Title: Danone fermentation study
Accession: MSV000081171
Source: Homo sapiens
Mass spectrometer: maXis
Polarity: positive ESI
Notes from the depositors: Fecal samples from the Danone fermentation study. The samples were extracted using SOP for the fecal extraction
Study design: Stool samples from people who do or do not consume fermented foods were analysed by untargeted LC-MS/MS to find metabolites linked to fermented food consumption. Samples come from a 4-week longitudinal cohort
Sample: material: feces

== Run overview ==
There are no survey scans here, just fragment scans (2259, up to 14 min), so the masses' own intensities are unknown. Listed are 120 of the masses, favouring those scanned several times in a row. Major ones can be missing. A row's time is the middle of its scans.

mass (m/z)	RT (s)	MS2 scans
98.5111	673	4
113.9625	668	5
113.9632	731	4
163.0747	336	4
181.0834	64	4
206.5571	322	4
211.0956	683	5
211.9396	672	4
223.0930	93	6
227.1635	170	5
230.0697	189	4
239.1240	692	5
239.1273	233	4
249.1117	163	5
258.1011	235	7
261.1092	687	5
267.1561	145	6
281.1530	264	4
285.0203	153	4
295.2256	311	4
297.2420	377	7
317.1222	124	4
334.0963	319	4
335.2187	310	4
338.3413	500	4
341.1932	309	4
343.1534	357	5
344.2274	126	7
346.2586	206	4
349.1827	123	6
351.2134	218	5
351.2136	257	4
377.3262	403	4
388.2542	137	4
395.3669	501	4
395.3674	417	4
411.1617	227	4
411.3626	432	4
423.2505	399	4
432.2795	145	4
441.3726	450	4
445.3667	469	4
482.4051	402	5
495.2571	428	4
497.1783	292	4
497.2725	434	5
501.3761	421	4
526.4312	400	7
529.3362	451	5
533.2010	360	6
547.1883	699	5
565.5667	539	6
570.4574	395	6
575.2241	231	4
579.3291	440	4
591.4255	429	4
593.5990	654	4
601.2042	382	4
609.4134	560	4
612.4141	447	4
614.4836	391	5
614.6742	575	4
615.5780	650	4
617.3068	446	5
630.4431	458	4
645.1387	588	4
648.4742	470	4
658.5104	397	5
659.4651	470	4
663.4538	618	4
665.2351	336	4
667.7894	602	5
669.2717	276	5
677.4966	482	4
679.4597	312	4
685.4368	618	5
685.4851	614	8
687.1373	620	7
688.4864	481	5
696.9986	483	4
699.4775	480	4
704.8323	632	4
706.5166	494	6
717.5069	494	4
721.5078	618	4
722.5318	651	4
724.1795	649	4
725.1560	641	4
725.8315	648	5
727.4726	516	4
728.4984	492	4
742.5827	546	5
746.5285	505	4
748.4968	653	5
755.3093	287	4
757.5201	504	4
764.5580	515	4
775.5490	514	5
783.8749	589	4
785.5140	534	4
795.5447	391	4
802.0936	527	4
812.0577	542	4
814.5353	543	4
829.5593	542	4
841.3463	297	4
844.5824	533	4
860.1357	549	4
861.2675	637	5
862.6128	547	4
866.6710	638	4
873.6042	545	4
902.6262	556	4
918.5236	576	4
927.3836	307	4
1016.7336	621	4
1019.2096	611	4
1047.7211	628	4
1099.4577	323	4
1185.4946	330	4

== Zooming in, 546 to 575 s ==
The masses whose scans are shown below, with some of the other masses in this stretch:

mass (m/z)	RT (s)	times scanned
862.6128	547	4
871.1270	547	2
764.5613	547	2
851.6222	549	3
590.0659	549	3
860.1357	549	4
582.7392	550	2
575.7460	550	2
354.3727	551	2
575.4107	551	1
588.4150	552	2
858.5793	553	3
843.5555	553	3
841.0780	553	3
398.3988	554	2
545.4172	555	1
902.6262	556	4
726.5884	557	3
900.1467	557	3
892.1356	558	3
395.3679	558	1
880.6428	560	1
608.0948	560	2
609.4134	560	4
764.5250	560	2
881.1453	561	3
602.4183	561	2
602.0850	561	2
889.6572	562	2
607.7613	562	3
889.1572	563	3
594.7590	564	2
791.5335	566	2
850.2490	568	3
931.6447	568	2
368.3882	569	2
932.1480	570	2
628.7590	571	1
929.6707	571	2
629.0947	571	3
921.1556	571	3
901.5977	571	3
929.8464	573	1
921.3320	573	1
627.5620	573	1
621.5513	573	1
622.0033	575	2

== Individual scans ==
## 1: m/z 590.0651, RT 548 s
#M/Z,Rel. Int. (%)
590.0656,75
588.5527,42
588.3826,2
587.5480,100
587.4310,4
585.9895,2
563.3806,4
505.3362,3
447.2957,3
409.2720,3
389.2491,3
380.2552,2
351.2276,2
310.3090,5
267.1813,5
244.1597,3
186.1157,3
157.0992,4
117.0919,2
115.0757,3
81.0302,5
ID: Reads as inorganic or metal-containing ion. A better scan would help confirm this. (p = 0.78)

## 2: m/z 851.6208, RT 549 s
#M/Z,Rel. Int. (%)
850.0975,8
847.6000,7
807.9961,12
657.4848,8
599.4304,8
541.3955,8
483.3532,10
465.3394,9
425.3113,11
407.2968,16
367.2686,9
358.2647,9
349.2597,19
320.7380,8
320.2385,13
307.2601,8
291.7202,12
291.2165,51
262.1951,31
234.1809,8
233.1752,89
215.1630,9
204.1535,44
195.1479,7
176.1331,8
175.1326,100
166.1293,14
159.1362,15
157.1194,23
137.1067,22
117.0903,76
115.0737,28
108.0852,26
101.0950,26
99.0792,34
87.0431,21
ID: Small ions: 137.1067 C8H13N2+, 87.0431 C4H7O2+. No formula scored well. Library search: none.

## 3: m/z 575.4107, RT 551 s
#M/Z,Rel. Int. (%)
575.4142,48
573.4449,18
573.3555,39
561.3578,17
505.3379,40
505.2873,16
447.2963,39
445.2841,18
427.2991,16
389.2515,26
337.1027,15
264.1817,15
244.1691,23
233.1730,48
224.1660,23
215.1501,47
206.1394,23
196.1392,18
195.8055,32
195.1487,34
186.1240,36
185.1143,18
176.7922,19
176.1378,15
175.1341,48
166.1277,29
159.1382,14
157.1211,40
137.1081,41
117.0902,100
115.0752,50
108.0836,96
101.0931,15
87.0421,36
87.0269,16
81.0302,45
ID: Small ions: 159.1382 C9H19O2+, 137.1081 C8H13N2+. No formula scored well. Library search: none.

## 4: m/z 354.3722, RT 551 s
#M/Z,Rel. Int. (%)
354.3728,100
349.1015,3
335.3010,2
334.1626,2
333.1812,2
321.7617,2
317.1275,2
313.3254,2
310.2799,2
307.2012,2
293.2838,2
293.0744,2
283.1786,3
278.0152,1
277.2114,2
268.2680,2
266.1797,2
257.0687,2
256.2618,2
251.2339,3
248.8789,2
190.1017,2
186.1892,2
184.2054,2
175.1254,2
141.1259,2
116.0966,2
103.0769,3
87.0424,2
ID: Ion formula probably C23H48NO+. A better scan would help confirm this.

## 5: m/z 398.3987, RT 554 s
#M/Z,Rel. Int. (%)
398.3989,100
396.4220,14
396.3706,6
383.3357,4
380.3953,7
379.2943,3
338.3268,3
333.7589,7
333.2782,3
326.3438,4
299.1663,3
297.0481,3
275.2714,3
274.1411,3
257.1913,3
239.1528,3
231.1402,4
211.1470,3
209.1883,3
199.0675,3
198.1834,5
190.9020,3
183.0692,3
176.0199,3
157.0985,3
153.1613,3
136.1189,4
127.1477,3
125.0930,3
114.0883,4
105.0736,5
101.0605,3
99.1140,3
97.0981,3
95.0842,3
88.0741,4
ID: Ion formula probably C25H52NO2+.

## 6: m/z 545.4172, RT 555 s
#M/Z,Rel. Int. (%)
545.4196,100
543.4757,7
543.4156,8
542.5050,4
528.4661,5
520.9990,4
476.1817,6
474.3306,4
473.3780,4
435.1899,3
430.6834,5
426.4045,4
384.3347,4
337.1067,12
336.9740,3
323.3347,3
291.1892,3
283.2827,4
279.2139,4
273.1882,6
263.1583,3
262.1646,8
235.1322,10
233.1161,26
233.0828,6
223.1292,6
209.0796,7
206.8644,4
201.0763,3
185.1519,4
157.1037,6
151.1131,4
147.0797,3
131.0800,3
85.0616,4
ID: Ion formula probably C34H57O5+. A better scan would help confirm this.

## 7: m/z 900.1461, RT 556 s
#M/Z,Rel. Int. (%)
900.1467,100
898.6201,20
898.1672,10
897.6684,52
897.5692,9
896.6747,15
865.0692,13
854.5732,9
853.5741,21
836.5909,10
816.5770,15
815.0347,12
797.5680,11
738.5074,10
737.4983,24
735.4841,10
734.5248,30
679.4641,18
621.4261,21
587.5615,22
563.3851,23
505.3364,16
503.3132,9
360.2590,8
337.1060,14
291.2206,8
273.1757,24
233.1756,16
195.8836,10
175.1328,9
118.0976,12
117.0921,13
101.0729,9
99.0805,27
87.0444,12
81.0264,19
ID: Small ions: 118.0976 C4H12N3O+, 99.0805 C6H11O+, 87.0444 C4H7O2+. No formula scored well. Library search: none.

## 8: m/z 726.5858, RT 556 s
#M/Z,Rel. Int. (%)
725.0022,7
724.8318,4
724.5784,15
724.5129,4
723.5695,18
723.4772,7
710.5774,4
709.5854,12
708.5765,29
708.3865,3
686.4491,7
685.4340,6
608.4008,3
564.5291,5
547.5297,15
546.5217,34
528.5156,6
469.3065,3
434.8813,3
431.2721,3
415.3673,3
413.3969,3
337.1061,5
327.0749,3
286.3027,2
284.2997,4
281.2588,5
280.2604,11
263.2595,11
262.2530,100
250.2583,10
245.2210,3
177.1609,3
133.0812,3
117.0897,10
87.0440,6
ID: Tentatively the lipid HexCer 36:2;O2 (C42H79NO8, [M+H]+). (p = 0.63).
Peak formulas, by exact mass:
87.0440 C4H7O2+
262.2530 C18H32N+
528.5156 C36H66NO+ (loss of C6H14O7)
546.5217 C36H68NO2+ (loss of C6H12O6)
708.5765 C42H78NO7+ (loss of H2O)
709.5854 C42H79NO7+•

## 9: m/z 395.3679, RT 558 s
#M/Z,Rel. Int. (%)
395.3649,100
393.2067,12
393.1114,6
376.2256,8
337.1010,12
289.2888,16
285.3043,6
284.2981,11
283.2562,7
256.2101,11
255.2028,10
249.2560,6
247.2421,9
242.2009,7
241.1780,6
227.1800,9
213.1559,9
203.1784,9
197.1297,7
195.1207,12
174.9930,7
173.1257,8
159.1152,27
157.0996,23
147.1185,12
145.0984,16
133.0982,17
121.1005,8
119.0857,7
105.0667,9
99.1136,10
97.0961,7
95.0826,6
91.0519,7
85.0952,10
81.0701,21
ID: The ion is C29H47+. A better scan would help confirm this.

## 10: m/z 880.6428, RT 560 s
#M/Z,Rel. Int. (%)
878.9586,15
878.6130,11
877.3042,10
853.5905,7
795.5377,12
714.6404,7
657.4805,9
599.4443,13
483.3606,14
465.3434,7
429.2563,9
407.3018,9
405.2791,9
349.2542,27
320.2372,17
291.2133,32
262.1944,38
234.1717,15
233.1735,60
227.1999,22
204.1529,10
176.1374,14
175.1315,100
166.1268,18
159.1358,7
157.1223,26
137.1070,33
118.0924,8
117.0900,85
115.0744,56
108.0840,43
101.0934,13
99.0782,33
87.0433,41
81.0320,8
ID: Small ions: 157.1223 C9H17O2+, 137.1070 C8H13N2+, 87.0433 C4H7O2+. No formula scored well. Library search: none.

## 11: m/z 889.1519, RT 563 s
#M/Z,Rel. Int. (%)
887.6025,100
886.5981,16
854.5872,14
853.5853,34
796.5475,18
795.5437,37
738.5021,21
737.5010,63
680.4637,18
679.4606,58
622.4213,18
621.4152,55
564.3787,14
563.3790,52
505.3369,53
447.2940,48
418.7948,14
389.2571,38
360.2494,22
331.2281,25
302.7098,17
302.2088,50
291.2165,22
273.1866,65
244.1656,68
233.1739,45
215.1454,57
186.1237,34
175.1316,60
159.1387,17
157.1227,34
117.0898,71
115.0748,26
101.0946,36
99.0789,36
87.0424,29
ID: Small ions: 159.1387 C9H19O2+, 157.1227 C9H17O2+. No formula scored well. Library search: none.

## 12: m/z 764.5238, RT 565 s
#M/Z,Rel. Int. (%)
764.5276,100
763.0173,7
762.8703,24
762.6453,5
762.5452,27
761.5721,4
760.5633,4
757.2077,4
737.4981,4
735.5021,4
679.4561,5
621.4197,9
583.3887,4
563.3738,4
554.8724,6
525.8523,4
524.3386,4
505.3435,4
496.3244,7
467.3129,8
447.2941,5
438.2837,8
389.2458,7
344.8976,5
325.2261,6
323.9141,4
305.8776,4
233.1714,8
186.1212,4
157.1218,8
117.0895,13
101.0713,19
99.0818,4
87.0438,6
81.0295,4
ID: Small ions: 101.0713 C4H9N2O+, 87.0438 C4H7O2+. No formula scored well. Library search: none.

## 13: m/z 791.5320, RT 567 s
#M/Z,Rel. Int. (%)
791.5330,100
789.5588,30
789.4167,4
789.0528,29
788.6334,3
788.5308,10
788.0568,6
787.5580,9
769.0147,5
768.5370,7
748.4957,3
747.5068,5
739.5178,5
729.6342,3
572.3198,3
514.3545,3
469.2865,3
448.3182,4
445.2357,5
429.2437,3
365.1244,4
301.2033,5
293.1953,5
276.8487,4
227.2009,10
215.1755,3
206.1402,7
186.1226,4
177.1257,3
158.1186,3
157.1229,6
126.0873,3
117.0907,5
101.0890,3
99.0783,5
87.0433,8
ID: Small ions: 157.1229 C9H17O2+, 87.0433 C4H7O2+. No formula scored well. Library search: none.

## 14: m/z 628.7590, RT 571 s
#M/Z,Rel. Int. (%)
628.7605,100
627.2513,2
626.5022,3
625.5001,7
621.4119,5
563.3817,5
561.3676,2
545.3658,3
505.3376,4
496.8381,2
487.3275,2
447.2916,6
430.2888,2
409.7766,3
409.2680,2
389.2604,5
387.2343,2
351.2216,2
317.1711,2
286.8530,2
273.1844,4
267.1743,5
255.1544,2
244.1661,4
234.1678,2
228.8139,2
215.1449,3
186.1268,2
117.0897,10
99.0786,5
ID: Reads as inorganic or metal-containing ion. A better scan would help confirm this. (p = 0.74)

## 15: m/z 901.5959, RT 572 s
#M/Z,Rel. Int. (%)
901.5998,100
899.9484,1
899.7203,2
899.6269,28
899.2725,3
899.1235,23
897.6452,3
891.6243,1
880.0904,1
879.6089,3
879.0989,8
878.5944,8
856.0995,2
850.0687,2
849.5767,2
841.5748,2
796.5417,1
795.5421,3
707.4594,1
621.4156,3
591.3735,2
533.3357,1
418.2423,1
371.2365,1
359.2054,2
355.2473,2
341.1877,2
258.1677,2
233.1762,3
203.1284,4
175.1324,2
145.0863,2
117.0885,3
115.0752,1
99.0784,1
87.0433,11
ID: Small ions: 145.0863 C7H13O3+, 87.0433 C4H7O2+. No formula scored well. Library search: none.

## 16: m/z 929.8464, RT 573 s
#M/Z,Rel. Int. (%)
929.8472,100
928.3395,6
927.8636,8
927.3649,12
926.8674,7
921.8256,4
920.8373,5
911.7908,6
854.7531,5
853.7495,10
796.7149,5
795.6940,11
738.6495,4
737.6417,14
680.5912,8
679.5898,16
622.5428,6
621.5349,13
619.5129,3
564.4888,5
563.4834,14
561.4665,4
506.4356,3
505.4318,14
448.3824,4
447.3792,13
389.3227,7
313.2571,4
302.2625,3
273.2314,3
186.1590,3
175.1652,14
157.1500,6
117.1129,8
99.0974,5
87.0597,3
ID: Small ions: 117.1129 C4H13N4+. No formula scored well. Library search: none.

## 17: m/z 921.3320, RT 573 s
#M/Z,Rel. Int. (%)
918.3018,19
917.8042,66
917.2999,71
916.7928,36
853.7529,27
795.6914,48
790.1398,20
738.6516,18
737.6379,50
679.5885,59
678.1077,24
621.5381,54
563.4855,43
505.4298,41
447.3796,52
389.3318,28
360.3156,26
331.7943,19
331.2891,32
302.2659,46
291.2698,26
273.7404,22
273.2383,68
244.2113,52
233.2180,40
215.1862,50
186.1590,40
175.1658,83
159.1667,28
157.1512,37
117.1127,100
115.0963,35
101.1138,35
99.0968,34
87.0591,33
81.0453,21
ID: Small ions: 117.1127 C4H13N4+, 81.0453 C4H5N2+. No formula scored well. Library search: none.

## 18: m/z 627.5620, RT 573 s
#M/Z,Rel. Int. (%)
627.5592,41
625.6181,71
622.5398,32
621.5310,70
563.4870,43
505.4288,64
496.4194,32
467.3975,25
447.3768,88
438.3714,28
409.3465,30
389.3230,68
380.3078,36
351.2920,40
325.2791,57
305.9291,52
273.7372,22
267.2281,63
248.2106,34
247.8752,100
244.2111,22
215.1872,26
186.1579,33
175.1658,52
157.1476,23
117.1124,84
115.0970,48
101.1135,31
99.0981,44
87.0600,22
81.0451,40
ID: Small ions: 115.0970 C4H11N4+, 81.0451 C4H5N2+. No formula scored well. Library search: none.

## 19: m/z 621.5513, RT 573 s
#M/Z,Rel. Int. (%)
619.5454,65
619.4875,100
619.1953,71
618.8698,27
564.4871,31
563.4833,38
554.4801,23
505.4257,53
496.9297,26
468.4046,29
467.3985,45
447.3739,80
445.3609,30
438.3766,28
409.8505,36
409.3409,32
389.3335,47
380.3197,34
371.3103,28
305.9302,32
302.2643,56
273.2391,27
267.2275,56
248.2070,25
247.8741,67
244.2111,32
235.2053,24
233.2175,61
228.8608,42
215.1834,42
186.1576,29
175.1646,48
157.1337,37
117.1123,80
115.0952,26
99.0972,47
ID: Small ions: 157.1337 C8H17N2O+. No formula scored well. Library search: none.

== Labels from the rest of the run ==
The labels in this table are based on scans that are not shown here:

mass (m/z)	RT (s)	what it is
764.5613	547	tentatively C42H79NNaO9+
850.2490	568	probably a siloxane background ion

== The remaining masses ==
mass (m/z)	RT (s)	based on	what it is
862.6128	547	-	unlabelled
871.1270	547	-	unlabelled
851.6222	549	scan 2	unlabelled
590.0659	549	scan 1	probably an inorganic or metal-containing ion
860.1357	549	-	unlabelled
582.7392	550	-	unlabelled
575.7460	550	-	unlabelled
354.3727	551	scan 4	tentatively C23H48NO+
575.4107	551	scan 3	unlabelled
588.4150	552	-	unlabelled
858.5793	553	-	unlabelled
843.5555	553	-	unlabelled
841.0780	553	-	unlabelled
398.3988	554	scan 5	tentatively C25H52NO2+
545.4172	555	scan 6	tentatively C34H57O5+
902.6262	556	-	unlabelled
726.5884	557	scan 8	tentatively HexCer 36:2;O2, C42H79NO8 [M+H]+
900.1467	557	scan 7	unlabelled
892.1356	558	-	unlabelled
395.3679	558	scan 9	probably C29H47+
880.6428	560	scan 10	unlabelled
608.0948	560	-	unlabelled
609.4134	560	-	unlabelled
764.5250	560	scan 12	unlabelled
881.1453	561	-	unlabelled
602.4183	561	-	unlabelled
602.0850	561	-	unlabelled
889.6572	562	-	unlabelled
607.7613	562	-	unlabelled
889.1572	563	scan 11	unlabelled
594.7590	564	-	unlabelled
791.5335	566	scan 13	unlabelled
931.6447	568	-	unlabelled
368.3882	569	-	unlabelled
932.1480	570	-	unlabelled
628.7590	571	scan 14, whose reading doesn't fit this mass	unlabelled
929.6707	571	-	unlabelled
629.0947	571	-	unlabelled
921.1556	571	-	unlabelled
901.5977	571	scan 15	unlabelled
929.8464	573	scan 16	unlabelled
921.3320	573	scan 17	unlabelled
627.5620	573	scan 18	unlabelled
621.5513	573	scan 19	unlabelled
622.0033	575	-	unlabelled